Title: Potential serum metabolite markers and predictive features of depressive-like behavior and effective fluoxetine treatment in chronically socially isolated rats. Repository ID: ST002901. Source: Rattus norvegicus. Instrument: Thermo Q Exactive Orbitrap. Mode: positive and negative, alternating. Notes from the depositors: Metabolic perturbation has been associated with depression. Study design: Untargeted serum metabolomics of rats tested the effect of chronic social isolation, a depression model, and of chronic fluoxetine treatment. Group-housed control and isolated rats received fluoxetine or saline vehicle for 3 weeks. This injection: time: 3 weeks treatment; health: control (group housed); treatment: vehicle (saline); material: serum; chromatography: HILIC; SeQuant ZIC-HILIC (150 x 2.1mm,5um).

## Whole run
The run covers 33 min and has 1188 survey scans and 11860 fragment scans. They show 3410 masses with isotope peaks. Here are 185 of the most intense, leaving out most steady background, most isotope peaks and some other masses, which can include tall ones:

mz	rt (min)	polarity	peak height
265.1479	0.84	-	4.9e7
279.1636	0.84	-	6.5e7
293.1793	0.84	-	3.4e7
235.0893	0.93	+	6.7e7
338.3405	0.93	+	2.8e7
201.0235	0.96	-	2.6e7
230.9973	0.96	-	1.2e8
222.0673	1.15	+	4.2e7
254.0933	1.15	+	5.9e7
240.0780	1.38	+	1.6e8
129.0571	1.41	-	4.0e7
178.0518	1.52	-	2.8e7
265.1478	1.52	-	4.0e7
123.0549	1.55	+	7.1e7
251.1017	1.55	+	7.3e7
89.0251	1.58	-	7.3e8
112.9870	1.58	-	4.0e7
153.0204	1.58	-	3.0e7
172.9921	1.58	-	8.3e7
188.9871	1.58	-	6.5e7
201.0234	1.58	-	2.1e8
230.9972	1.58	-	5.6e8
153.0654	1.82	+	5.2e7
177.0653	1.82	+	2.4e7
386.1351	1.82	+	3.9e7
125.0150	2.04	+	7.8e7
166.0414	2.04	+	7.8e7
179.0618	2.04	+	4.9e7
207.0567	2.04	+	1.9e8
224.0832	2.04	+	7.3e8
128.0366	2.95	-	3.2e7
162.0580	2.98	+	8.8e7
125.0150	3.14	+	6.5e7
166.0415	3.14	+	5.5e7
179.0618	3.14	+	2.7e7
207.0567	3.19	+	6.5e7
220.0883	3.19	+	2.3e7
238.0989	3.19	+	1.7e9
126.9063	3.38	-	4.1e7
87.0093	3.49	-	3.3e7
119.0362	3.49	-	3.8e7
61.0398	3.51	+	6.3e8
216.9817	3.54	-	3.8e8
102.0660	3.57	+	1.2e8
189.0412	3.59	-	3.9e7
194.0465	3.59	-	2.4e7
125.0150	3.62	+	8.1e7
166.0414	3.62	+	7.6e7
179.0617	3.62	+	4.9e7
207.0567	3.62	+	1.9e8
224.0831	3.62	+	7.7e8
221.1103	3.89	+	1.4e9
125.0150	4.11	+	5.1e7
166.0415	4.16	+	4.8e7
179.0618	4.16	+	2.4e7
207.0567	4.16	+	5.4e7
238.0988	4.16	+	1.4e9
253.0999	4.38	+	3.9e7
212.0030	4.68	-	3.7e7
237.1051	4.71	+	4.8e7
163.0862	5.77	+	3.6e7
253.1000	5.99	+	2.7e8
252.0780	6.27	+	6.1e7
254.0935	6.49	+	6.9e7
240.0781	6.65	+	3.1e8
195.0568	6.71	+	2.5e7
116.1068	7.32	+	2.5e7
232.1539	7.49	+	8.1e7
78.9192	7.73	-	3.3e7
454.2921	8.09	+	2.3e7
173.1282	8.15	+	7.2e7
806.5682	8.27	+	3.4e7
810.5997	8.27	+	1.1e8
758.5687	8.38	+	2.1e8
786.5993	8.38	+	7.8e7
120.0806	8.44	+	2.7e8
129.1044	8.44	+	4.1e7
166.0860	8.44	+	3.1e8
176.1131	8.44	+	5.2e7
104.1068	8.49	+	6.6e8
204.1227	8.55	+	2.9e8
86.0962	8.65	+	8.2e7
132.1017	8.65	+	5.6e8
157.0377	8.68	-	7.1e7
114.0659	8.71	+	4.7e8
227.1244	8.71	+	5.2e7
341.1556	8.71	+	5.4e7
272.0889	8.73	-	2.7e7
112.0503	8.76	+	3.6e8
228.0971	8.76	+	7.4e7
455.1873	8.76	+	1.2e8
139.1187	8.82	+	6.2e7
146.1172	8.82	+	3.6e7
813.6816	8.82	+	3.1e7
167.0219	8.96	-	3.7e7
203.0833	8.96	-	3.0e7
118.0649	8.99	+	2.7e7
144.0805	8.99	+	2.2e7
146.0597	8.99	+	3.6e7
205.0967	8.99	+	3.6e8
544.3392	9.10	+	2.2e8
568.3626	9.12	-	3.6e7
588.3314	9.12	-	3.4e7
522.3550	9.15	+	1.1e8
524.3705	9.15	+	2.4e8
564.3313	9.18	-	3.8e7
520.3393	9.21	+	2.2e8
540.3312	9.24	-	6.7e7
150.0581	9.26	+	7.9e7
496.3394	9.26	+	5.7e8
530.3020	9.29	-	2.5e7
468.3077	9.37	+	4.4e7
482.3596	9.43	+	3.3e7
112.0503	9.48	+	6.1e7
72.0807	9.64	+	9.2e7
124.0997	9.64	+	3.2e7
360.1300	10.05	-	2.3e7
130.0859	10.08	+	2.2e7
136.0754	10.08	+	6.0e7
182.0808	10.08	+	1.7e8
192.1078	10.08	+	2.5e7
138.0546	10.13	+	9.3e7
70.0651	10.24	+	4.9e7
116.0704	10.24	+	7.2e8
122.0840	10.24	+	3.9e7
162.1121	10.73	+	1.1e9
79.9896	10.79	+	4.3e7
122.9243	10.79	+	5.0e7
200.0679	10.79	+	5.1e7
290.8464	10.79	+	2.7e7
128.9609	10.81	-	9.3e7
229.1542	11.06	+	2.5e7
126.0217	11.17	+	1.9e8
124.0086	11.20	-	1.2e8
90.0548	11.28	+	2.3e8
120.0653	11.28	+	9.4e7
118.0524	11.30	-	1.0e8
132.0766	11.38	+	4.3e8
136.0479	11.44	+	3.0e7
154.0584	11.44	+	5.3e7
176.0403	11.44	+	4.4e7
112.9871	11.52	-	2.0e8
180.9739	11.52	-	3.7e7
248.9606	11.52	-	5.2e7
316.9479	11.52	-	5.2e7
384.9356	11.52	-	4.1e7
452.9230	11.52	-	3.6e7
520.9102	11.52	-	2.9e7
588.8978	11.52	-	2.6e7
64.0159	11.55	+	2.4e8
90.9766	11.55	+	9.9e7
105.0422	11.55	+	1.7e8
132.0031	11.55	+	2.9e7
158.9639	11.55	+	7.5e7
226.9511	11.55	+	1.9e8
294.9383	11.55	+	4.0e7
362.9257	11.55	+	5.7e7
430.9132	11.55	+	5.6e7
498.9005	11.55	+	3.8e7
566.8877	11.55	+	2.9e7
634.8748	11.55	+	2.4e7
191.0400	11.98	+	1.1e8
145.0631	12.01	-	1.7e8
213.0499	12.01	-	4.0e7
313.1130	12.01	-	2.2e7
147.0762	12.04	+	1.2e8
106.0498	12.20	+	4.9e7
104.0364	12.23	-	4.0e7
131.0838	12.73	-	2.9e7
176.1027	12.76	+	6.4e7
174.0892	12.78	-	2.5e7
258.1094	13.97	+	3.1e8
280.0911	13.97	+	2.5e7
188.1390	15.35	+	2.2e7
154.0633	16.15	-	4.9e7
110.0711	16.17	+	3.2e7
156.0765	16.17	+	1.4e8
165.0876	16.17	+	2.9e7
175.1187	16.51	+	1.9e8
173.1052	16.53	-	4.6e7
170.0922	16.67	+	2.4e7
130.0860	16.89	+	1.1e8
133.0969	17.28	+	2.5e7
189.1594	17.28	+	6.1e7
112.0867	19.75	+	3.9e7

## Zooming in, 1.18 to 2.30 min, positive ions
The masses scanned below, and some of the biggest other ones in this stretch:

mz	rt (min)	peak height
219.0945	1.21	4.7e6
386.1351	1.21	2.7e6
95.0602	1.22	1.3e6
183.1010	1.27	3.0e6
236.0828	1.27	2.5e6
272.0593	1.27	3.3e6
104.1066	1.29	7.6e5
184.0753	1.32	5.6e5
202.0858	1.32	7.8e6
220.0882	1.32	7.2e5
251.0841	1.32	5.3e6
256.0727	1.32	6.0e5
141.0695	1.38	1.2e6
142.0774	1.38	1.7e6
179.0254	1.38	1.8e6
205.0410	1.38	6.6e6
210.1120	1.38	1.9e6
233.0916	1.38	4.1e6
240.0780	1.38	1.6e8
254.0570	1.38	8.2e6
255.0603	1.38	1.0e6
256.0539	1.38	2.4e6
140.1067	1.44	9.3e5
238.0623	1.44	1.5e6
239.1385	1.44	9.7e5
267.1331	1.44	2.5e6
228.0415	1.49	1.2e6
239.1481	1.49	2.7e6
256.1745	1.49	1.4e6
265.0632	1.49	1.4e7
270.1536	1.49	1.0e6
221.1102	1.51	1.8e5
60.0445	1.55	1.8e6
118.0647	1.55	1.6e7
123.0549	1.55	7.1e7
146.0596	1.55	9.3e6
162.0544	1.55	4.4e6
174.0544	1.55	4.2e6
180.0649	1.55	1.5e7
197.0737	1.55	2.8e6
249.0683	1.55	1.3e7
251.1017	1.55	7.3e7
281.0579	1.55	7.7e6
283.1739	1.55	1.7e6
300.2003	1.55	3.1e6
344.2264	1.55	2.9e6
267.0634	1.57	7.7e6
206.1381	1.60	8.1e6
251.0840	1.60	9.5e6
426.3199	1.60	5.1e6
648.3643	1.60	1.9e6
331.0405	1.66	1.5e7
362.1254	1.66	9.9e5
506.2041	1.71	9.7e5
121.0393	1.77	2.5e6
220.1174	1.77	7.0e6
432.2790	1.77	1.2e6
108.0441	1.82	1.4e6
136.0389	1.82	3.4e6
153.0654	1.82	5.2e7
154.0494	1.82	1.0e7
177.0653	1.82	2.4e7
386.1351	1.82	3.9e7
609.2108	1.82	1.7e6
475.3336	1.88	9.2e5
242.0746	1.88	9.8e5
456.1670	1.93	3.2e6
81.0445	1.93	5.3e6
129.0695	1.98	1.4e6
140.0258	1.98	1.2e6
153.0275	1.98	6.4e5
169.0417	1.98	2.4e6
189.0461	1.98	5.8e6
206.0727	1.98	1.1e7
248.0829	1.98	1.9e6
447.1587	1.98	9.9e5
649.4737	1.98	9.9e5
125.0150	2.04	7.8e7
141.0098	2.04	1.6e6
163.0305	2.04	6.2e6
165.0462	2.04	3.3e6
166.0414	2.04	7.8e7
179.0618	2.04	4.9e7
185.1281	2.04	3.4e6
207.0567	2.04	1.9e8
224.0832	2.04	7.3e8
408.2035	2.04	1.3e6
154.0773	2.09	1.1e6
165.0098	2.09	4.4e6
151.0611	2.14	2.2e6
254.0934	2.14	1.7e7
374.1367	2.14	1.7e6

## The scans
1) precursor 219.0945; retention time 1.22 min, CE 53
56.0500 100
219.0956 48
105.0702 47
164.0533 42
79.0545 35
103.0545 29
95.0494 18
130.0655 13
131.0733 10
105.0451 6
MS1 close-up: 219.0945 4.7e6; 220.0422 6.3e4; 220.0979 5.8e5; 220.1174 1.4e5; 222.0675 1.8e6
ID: Ion C12H15N2S+, likely [M+H]+ of C12H14N2S; structure open.
Candidates for C12H14N2S [M+H]+, with the chance of each: 13% C#CCNC(=S)Nc1c(C)cccc1C (in silico) | 87% none of these
Fragment ions: 219.0956: C12H15N2S+ (precursor) | 164.0533: C9H10NS+ (loss of C3H5N) | 130.0655: C9H8N+ (loss of C3H7NS) | 105.0702: C8H9+ (loss of C4H6N2S) | 105.0451: C6H5N2+ (loss of C6H10S) | 103.0545: C8H7+ (loss of C4H8N2S) | 79.0545: C6H7+ (loss of C6H8N2S) | 56.0500: C3H6N+ (loss of C9H9NS)

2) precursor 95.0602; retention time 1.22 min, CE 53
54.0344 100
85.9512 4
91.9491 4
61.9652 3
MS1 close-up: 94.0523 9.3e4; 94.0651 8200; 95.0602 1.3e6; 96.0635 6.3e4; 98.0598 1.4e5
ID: Ion formula C5H7N2+; adduct and structure open.
Fragment ions: 54.0344: C3H4N+ (loss of C2H3N)

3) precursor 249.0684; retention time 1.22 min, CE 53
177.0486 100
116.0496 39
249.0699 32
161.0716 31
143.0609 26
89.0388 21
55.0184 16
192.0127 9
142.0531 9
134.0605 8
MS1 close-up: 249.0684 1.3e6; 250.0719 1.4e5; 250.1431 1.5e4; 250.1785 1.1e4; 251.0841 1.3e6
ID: Tentatively N#Cc1cc2c(nc1SCCC(=O)O)CCC2 (C12H12N2O2S, [M+H]+).
Candidates for C12H12N2O2S [M+H]+, with the chance of each: 52% N#Cc1cc2c(nc1SCCC(=O)O)CCC2 | 48% none of these
Fragment ions: 249.0699: C12H13N2O2S+ (precursor) | 192.0127: C9H6NO2S+ (loss of C3H7N) | 177.0486: C9H9N2S+ (loss of C3H4O2) | 161.0716: C9H9N2O+ (loss of C3H4OS) | 143.0609: C9H7N2+ (loss of C3H6O2S) | 134.0605: C8H8NO+ (loss of C4H5NOS) | 116.0496: C8H6N+ (loss of C4H7NO2S) | 89.0388: C7H5+ (loss of C5H8N2O2S) | 55.0184: C3H3O+ (loss of C9H10N2OS)

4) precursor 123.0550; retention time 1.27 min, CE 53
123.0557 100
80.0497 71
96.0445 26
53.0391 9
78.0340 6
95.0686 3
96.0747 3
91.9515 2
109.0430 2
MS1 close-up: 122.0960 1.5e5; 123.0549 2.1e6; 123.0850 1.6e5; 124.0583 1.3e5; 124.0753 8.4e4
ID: Ion formula C6H7N2O+; adduct and structure open. Likely class: Pyridines and derivatives.
Fragment ions: 123.0557: C6H7N2O+ (precursor) | 96.0445: C5H6NO+ (loss of HCN) | 80.0497: C5H6N+ (loss of HNCO) | 78.0340: C5H4N+ (loss of CH3NO) | 53.0391: C4H5+ (loss of C2H2N2O)

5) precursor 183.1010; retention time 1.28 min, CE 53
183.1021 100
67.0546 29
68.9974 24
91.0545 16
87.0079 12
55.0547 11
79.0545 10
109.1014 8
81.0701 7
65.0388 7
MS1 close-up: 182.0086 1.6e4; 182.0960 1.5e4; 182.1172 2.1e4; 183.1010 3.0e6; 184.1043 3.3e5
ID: Ion formula C10H15O3+; adduct and structure open.
Fragment ions: 183.1021: C10H15O3+ (precursor) | 109.1014: C8H13+ (loss of C2H2O3) | 91.0545: C7H7+ (loss of C3H8O3) | 87.0079: C3H3O3+ (loss of C7H12) | 81.0701: C6H9+ (loss of C4H6O3) | 79.0545: C6H7+ (loss of C4H8O3) | 68.9974: C3HO2+ (loss of C7H14O) | 67.0546: C5H7+ (loss of C5H8O3) | 65.0388: C5H5+ (loss of C5H10O3) | 55.0547: C4H7+ (loss of C6H8O3)

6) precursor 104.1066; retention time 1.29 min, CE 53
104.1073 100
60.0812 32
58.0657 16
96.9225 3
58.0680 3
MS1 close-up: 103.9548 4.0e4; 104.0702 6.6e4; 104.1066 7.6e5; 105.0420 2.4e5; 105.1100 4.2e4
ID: Ion formula C5H14NO+; adduct and structure open.
Fragment ions: 104.1073: C5H14NO+ (precursor) | 60.0812: C3H10N+ (loss of C2H4O) | 58.0657: C3H8N+ (loss of C2H6O)

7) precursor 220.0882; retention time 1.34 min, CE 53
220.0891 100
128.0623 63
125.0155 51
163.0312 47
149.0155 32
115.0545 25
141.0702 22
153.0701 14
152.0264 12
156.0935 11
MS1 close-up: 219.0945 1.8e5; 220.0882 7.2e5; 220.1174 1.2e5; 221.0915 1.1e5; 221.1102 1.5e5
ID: Ion formula C13H15ClN+; adduct and structure open. Likely class: Benzene and substituted derivatives.
Fragment ions: 220.0891: C13H15ClN+ (precursor) | 163.0312: C10H8Cl+ (loss of C3H7N) | 156.0935: C12H12+• | 152.0264: C8H7ClN+ (loss of C5H8) | 149.0155: C9H6Cl+ (loss of C4H9N) | 141.0702: C11H9+ (loss of C2H6ClN) | 128.0623: C10H8+• | 125.0155: C7H6Cl+ (loss of C6H9N) | 115.0545: C9H7+ (loss of C4H8ClN)

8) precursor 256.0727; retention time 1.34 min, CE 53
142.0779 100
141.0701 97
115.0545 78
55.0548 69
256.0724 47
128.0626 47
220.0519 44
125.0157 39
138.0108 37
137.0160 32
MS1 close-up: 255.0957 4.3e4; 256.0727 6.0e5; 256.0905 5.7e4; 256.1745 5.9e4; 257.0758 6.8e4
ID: Best ion formula, uncertain: C12H15ClNO3+. Another ion of the same compound would help confirm this.
Fragment ions: 256.0724: C12H15ClNO3+ (precursor) | 142.0779: C11H10+• | 141.0701: C11H9+ | 138.0108: C7H5ClN+ (loss of C5H10O3) | 137.0160: C8H6Cl+ (loss of C4H9NO3) | 128.0626: C10H8+• | 125.0157: C7H6Cl+ (loss of C5H9NO3) | 115.0545: C9H7+ (loss of C3H8ClNO3) | 55.0548: C4H7+

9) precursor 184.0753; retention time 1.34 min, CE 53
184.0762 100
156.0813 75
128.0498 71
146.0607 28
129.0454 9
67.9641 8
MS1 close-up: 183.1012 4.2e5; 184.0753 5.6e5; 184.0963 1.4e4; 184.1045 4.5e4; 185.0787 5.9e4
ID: Ion formula C12H10NO+; adduct and structure open.
Fragment ions: 184.0762: C12H10NO+ (precursor) | 156.0813: C11H10N+ (loss of CO) | 146.0607: C9H8NO+ (loss of C3H2) | 128.0498: C9H6N+ (loss of C3H4O)

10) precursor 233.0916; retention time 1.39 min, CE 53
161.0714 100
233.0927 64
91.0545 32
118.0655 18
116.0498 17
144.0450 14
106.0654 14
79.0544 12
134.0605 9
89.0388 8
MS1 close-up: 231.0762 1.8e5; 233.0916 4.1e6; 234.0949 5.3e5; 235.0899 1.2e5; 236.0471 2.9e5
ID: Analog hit: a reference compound | O=C(O)CCn1cnc2ccccc2c1=O | [M+H]+ | delta +14.0157 | +CH2. 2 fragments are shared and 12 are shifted. Ion C12H13N2O3+, neutral C12H12N2O3. Likely change: one more CH2 (methylated form or homolog). The formula is firmer than the structure.
Fragment ions: 233.0927: C12H13N2O3+ (precursor) | 161.0714: C9H9N2O+ (loss of C3H4O2) | 144.0450: C9H6NO+ (loss of C3H7NO2) | 134.0605: C8H8NO+ (loss of C4H5NO2) | 118.0655: C8H8N+ (loss of C4H5NO3) | 116.0498: C8H6N+ (loss of C4H7NO3) | 106.0654: C7H8N+ (loss of C5H5NO3) | 91.0545: C7H7+ (loss of C5H6N2O3) | 89.0388: C7H5+ (loss of C5H8N2O3) | 79.0544: C6H7+ (loss of C6H6N2O3)

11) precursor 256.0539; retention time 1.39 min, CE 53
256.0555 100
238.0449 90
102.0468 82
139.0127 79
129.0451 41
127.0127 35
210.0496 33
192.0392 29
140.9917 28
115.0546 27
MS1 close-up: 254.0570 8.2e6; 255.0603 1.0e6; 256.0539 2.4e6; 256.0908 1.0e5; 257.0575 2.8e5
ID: Neutral losses: H2O to 238.0449, CH2O2 to 210.0496, CH2O2 + H2O to 192.0392, C5H7NO3 to 127.0127.

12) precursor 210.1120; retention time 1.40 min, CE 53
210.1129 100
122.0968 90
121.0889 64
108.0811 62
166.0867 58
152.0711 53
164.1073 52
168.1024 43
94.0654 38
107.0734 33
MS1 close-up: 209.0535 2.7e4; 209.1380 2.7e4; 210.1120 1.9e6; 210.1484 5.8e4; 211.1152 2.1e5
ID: Ion C11H16NO3+, likely [M+H]+ of C11H15NO3; structure open.
Fragment ions: 210.1129: C11H16NO3+ (precursor) | 168.1024: C9H14NO2+ (loss of C2H2O) | 166.0867: C9H12NO2+ (loss of C2H4O) | 164.1073: C10H14NO+ (loss of CH2O2) | 152.0711: C8H10NO2+ (loss of C3H6O) | 122.0968: C8H12N+ (loss of C3H4O3) | 121.0889: C8H11N+• | 108.0811: C7H10N+ (loss of C4H6O3) | 107.0734: C7H9N+• | 94.0654: C6H8N+ (loss of C5H8O3)

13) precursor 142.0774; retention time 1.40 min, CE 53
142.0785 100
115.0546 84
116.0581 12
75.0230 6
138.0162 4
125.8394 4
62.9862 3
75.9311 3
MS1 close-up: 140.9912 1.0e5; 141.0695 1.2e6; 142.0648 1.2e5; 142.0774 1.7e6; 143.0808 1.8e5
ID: Tentative formulas, best first: C6H9FN3+, score 1.00.

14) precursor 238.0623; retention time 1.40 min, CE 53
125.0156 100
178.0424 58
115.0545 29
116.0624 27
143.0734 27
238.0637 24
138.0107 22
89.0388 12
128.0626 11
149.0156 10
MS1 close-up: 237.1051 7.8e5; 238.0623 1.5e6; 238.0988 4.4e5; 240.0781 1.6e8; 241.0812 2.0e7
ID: Ion C12H13ClNO2+, likely [M+H]+ of C12H12ClNO2; structure open.
Candidates for C12H12ClNO2 [M+H]+, with the chance of each: 17% O=NC1(c2ccccc2Cl)CCCCC1=O (in silico) | 83% none of these
Fragment ions: 238.0637: C12H13ClNO2+ (precursor) | 178.0424: C10H9ClN+ (loss of C2H4O2) | 149.0156: C9H6Cl+ (loss of C3H7NO2) | 143.0734: C10H9N+• | 138.0107: C7H5ClN+ (loss of C5H8O2) | 128.0626: C10H8+• | 125.0156: C7H6Cl+ (loss of C5H7NO2) | 116.0624: C9H8+• | 115.0545: C9H7+ (loss of C3H6ClNO2) | 89.0388: C7H5+ (loss of C5H8ClNO2)

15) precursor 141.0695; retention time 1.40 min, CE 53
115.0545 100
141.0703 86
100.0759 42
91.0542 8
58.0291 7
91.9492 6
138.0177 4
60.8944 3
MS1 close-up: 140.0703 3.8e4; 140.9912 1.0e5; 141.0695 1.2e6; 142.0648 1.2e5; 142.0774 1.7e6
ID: Appears at about the same time as scan 7, which has this ion among its fragments, so it may be a piece broken off in the ion source. Without that clue: Ion formula C11H9+; adduct and structure open. Possibly formed in the source.
Fragment ions: 141.0703: C11H9+ (precursor) | 115.0545: C9H7+ (loss of C2H2) | 91.0542: C7H7+ (loss of C4H2)

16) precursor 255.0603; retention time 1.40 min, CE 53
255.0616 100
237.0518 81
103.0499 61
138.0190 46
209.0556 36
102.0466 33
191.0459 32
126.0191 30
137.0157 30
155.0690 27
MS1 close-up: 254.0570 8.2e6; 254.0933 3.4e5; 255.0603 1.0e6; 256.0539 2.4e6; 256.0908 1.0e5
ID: Neutral losses: H2O to 237.0518, CH2O2 to 209.0556, CH2O2 + H2O to 191.0459, C5H7NO3 to 126.0191.

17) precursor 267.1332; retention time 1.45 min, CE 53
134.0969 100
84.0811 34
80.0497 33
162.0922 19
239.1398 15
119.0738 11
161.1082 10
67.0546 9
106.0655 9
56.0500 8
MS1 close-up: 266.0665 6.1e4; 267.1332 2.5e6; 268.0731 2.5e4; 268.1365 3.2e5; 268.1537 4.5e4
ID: Ion C13H19N2O4+, likely [M+H]+ of C13H18N2O4; structure open.
Candidates for C13H18N2O4 [M+H]+, with the chance of each: 22% CC(=O)NC(CCCCn1cccc1C=O)C(=O)O (in silico) | 78% none of these
Fragment ions: 239.1398: C12H19N2O3+ (loss of CO) | 162.0922: C10H12NO+ (loss of C3H7NO3) | 161.1082: C10H13N2+ (loss of C3H6O4) | 134.0969: C9H12N+ (loss of C4H7NO4) | 119.0738: C8H9N+• | 106.0655: C7H8N+ (loss of C6H11NO4) | 84.0811: C5H10N+ (loss of C8H9NO4) | 80.0497: C5H6N+ (loss of C8H13NO4) | 67.0546: C5H7+ | 56.0500: C3H6N+

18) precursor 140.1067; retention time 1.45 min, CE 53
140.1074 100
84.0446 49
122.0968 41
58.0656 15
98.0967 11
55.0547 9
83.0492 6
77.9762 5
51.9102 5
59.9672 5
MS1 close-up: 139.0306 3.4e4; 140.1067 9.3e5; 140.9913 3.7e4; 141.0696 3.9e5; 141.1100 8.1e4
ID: Ion formula C8H14NO+; adduct and structure open.
Fragment ions: 140.1074: C8H14NO+ (precursor) | 122.0968: C8H12N+ (loss of H2O) | 98.0967: C6H12N+ (loss of C2H2O) | 84.0446: C4H6NO+ (loss of C4H8) | 83.0492: C5H7O+ (loss of C3H7N) | 58.0656: C3H8N+ (loss of C5H6O) | 55.0547: C4H7+ (loss of C4H7NO)

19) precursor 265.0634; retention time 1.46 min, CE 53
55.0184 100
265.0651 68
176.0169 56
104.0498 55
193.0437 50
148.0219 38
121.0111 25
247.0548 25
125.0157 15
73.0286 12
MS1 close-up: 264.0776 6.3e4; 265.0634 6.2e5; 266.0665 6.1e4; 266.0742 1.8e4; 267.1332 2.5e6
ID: Ion C12H13N2O3S+, likely [M+H]+ of C12H12N2O3S; structure open.
Fragment ions: 265.0651: C12H13N2O3S+ (precursor) | 247.0548: C12H11N2O2S+ (loss of H2O) | 193.0437: C9H9N2OS+ (loss of C3H4O2) | 176.0169: C9H6NOS+ (loss of C3H7NO2) | 148.0219: C8H6NS+ (loss of C4H7NO3) | 121.0111: C7H5S+ (loss of C5H8N2O3) | 104.0498: C7H6N+ (loss of C5H7NO3S) | 73.0286: C3H5O2+ (loss of C9H8N2OS) | 55.0184: C3H3O+

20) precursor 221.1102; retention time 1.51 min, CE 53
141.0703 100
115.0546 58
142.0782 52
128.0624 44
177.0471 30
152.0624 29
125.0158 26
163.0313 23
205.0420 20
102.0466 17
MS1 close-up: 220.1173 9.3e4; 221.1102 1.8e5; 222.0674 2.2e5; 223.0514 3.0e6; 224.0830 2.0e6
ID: Best ion formula, uncertain: C12H17N2S+. This spectrum alone may not be enough to confirm it.
Candidates for C12H16N2S [M+H]+, with the chance of each: 35% Xylazine, Cc1cccc(C)c1NC1=NCCCS1 | 65% none of these
Fragment ions: 142.0782: C11H10+• | 141.0703: C11H9+ | 128.0624: C10H8+• | 115.0546: C9H7+ (loss of C3H10N2S) | 102.0466: C8H6+•

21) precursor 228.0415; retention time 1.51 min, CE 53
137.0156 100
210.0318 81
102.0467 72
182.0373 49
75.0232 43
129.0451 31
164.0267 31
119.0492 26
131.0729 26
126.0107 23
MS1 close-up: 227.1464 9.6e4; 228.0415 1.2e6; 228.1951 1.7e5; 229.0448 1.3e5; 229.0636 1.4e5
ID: Ion C10H11ClNO3+, likely [M+H]+ of C10H10ClNO3; structure open.
Candidates for C10H10ClNO3 [M+H]+, with the chance of each: 9% 4-(4-chlorophenyl)-4-hydroxyiminobutanoic acid, O=C(O)CCC(=NO)c1ccc(Cl)cc1 | 3% 4-(2-amino-5-chlorophenyl)-4-oxobutanoic acid, Nc1ccc(Cl)cc1C(=O)CCC(=O)O | 88% none of these
Fragment ions: 210.0318: C10H9ClNO2+ (loss of H2O) | 182.0373: C9H9ClNO+ (loss of CH2O2) | 164.0267: C9H7ClN+ (loss of CH2O2 + H2O) | 137.0156: C8H6Cl+ (loss of C2H5NO3) | 131.0729: C9H9N+• | 126.0107: C6H5ClN+ (loss of C4H6O3) | 119.0492: C8H7O+ (loss of C2H4ClNO2) | 102.0467: C8H6+•

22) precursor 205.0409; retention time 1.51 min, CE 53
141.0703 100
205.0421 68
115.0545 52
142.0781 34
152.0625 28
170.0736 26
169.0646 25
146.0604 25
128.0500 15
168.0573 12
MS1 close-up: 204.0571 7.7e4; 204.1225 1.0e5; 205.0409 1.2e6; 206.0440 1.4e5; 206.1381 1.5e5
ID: Ion formula C12H10ClO+; adduct and structure open.
Fragment ions: 205.0421: C12H10ClO+ (precursor) | 170.0736: C12H10O+• | 169.0646: C12H9O+ (loss of HCl) | 152.0625: C12H8+• | 142.0781: C11H10+• | 141.0703: C11H9+ (loss of CHClO) | 115.0545: C9H7+ (loss of C3H3ClO)

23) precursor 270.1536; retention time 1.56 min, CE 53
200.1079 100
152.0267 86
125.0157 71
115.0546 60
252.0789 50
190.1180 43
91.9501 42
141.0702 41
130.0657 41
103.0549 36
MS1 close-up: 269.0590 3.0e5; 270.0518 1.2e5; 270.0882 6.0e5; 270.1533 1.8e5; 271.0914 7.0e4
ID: Best ion formula, uncertain: C10H24NO7+. A better scan would help confirm this. Much of the strong signal is not assigned to this ion. The spectrum may be mixed.

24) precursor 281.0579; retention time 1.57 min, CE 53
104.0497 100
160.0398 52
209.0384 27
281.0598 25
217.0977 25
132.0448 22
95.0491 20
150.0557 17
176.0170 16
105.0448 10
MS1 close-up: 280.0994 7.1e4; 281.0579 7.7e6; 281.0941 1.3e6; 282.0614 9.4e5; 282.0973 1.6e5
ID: Tentative formulas, best first: C12H13N2O4S+, score 0.72. If right, neutral C12H12N2O4S, [M+H]+. Assuming C12H13N2O4S+: assigned ions: 217.0977 C12H13N2O2+, 209.0384 C9H9N2O2S+, 176.0170 C9H6NOS+, 160.0398 C9H6NO2+, 150.0557 C8H8NO2+, 132.0448 C8H6NO+, 105.0448 C6H5N2+, 104.0497 C7H6N+, 95.0491 C6H7O+.

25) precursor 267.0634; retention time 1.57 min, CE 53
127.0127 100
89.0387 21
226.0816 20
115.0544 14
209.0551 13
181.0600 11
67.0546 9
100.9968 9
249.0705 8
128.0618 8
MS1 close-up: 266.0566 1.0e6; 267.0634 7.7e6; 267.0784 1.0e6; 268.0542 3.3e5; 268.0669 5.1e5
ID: Not annotated.

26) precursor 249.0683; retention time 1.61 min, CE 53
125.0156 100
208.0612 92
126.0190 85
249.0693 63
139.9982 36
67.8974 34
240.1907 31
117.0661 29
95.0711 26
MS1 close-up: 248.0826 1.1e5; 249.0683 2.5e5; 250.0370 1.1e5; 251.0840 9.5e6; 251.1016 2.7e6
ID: Ion formula C12H13N2O2S+; adduct and structure open. A better scan would help confirm this. Much of the strong signal is not assigned to this ion.

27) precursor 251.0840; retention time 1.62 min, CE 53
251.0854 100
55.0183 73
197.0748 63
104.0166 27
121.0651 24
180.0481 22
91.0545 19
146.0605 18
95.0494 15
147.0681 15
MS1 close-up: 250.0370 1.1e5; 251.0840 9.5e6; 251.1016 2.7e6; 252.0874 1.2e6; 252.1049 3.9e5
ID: Best ion formula, uncertain: C12H15N2O2S+.
Candidates for C12H14N2O2S [M+H]+, with the chance of each: 8% Cc1cc(O)cc(C)c1N=C1NC(=O)CCS1 (in silico) | 5% Cc1ccc(O)c(C)c1NC1=NC(=O)CCS1 (in silico) | 87% none of these
Fragment ions: 251.0854: C12H15N2O2S+ (precursor) | 197.0748: C9H13N2OS+ (loss of C3H2O) | 180.0481: C9H10NOS+ (loss of C3H5NO) | 147.0681: C9H9NO+• | 146.0605: C9H8NO+ (loss of C3H7NOS) | 121.0651: C8H9O+ (loss of C4H6N2OS) | 104.0166: C3H6NOS+ (loss of C9H9NO) | 95.0494: C6H7O+ (loss of C6H8N2OS) | 91.0545: C7H7+ (loss of C5H8N2O2S) | 55.0183: C3H3O+ (loss of C9H12N2OS)

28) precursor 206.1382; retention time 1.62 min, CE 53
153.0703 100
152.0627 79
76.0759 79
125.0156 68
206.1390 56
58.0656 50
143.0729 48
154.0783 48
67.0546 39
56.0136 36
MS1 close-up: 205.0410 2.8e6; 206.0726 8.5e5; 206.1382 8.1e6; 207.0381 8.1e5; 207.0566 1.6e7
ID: Ion formula C9H20NO4+; adduct and structure open. A better scan would help confirm this. Much of the strong signal is not assigned to this ion.

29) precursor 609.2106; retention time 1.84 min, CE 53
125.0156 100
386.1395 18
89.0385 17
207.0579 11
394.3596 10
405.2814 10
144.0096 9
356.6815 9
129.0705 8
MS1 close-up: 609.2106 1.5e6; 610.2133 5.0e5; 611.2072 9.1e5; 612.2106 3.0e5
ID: Unassigned.

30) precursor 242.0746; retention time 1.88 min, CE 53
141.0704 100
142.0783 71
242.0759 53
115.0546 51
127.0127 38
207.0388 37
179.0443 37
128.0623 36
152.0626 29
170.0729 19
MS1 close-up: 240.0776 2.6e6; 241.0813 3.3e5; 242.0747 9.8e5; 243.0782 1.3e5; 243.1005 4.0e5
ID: Tentatively Hydroxynorketamine, NC1(c2ccccc2Cl)CCCC(O)C1=O (C12H14ClNO2, [M+H]+). What was isolated is the M+2 isotope of that ion.

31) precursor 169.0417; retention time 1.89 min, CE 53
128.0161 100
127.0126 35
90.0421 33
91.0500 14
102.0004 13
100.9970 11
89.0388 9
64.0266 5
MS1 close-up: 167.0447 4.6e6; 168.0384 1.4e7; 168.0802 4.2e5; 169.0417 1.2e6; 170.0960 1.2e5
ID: Best ion formula, uncertain: C9H10ClO+. Another ion of the same compound would help confirm this. Much of the strong signal is not assigned to this ion.

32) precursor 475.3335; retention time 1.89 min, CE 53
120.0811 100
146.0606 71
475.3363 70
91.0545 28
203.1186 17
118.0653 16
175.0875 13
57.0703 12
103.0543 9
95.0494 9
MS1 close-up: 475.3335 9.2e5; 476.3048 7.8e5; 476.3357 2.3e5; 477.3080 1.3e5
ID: Unknown.

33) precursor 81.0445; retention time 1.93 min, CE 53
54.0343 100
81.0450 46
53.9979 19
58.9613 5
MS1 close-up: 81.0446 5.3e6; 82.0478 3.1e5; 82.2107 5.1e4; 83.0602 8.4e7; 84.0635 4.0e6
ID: Ion C4H5N2+, likely [M+H]+ of C4H4N2; structure open.
Candidates for C4H4N2 [M+H]+, with the chance of each: 14% Pyrimidine, c1cncnc1 | 10% Pyridazine, c1ccnnc1 | 6% cyclobut-3-ene-1,2-diimine, N=c1ccc1=N | 6% Pyrazine, c1cnccn1 | 64% none of these
Fragment ions: 81.0450: C4H5N2+ (precursor) | 54.0343: C3H4N+ (loss of HCN)

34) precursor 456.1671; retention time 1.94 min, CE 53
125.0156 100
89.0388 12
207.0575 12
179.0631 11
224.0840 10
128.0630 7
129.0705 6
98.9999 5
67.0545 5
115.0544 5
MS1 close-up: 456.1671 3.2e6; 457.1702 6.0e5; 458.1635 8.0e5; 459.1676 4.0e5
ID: Tentative formulas, best first: C24H27ClN3O4+, score 0.30.

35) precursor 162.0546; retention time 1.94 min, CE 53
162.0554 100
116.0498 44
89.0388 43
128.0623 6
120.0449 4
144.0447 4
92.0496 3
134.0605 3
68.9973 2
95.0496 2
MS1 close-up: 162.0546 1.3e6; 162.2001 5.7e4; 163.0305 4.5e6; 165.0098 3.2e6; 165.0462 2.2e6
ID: Tentatively 2,4-Quinolinediol, Oc1cc(O)c2ccccc2n1 (C9H7NO2, [M+H]+).
Candidates for C9H7NO2 [M+H]+, with the chance of each: 62% 2,4-Quinolinediol, Oc1cc(O)c2ccccc2n1 | 4% 2,8-Quinolinediol, O=c1ccc2cccc(O)c2[nH]1 | 34% none of these
Fragment ions: 162.0554: C9H8NO2+ (precursor) | 144.0447: C9H6NO+ (loss of H2O) | 134.0605: C8H8NO+ (loss of CO) | 120.0449: C7H6NO+ (loss of C2H2O) | 116.0498: C8H6N+ (loss of CH2O2) | 92.0496: C6H6N+ (loss of C3H2O2) | 89.0388: C7H5+ (loss of C2H3NO2)

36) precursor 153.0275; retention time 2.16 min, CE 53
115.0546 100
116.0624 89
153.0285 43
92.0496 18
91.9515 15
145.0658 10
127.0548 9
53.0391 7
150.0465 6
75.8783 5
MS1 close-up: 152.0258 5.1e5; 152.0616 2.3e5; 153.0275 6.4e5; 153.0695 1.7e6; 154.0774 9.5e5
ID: Ion formula C9H8Cl+; adduct and structure open. What was isolated is the M+2 isotope of that ion. The spectrum may be mixed.

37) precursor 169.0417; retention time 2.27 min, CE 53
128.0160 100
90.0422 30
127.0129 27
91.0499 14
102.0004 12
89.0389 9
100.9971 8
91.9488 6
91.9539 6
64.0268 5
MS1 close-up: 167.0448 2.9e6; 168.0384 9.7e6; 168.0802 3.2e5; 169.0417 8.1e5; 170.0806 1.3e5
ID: Best ion formula, uncertain: C9H10ClO+. Another ion of the same compound would help confirm this. Much of the strong signal is not assigned to this ion.

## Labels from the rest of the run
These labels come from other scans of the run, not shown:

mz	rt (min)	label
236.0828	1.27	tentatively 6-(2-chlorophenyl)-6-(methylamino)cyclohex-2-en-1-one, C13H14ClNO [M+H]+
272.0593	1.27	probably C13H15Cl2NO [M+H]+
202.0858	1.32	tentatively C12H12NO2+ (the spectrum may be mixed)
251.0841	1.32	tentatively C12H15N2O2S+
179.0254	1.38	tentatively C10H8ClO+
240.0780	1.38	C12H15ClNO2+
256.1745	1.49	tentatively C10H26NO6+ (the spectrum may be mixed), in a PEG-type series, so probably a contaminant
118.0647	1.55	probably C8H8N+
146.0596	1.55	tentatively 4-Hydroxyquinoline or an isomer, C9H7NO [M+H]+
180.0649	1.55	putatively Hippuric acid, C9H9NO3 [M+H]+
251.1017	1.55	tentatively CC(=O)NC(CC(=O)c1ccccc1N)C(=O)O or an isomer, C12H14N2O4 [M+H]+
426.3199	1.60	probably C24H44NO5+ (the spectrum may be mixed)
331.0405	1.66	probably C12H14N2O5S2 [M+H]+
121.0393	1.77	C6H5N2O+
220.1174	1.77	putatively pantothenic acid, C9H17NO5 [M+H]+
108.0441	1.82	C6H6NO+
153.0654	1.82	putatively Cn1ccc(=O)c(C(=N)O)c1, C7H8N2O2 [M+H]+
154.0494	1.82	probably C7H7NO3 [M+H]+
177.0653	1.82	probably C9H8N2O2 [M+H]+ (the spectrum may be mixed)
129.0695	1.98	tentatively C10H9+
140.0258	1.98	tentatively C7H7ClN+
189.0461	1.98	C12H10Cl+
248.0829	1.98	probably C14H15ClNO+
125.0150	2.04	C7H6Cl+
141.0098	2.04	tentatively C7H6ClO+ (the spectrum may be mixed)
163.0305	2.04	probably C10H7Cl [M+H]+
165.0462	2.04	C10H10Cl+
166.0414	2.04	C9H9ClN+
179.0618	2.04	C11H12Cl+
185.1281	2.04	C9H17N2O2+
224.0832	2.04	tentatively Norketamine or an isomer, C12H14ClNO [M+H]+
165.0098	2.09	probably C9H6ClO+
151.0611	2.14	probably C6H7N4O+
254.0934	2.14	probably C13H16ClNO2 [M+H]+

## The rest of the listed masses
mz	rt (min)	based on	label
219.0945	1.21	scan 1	probably C12H14N2S [M+H]+
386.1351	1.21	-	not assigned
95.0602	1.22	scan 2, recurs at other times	C5H7N2+ (perhaps background, or a peak's tail)
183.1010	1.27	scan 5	C10H15O3+
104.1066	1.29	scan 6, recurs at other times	C5H14NO+ (perhaps background, or a peak's tail)
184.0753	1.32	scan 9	C12H10NO+
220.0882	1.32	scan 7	C13H15ClN+
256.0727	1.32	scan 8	tentatively C12H15ClNO3+
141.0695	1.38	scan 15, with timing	C11H9+, probably an in-source fragment of the molecule that gives 220.0882 (C13H15ClN+)
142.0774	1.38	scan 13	not assigned
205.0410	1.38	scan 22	C12H10ClO+
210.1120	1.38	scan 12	probably C11H15NO3 [M+H]+
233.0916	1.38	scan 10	probably C12H12N2O3 [M+H]+
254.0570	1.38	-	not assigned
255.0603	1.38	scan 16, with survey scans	probably an isotope peak of 254.0570
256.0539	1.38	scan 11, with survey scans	probably an isotope peak of 254.0570
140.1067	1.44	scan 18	C8H14NO+
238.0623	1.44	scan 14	probably C12H12ClNO2 [M+H]+
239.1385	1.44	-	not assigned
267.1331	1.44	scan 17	probably C13H18N2O4 [M+H]+
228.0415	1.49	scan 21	probably C10H10ClNO3 [M+H]+
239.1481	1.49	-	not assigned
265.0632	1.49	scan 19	probably C12H12N2O3S [M+H]+
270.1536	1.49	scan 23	tentatively C10H24NO7+ (the spectrum may be mixed)
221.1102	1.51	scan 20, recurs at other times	tentatively C12H17N2S+ (perhaps background, or a peak's tail)
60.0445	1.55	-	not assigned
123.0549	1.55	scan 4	C6H7N2O+
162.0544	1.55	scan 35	tentatively 2,4-Quinolinediol, C9H7NO2 [M+H]+
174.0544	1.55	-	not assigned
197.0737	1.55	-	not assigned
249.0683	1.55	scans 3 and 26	tentatively N#Cc1cc2c(nc1SCCC(=O)O)CCC2, C12H12N2O2S [M+H]+
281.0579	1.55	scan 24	not assigned
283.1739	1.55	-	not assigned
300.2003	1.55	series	probably a PEG-type polymer or detergent, in a series with steps of C2H4O
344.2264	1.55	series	probably a PEG-type polymer or detergent, in a series with steps of C2H4O
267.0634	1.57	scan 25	not assigned
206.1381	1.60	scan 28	probably C9H20NO4+ (the spectrum may be mixed)
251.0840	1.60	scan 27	tentatively C12H15N2O2S+
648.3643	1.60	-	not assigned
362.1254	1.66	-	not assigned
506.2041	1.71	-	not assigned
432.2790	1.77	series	probably a PEG-type polymer or detergent, in a series with steps of C2H4O
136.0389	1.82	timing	probably [M+H-H2O]+ of the molecule that gives 154.0494 (C7H7NO3)
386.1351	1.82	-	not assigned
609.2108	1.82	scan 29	not assigned
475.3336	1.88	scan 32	not assigned
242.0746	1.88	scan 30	perhaps an isotope peak of C12H15ClNO2+
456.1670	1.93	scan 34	not assigned
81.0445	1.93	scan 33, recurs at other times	probably C4H4N2 [M+H]+ (perhaps background, or a peak's tail)
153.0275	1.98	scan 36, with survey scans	probably an isotope peak of 151.0305
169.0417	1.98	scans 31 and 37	tentatively C9H10ClO+ (the spectrum may be mixed)
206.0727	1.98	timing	probably [M+H-H2O]+ of the molecule that gives 224.0832 (tentatively Norketamine or an isomer)
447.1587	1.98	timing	probably [2M+H]+ of the molecule that gives 224.0832 (tentatively Norketamine or an isomer)
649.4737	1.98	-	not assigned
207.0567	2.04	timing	probably [M+H-NH3]+ of the molecule that gives 224.0832 (tentatively Norketamine or an isomer)
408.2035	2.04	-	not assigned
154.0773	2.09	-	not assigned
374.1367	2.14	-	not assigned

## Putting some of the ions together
- At 1.82 min, 2 masses probably come from one molecule, C7H7NO3: 154.0494 [M+H]+ and 136.0389 [M+H-H2O]+.
- At 2.04 min, 4 masses probably come from one molecule, tentatively Norketamine or an isomer (C12H14ClNO): 224.0832 [M+H]+, 206.0727 [M+H-H2O]+, 447.1587 [2M+H]+ and 207.0567 [M+H-NH3]+.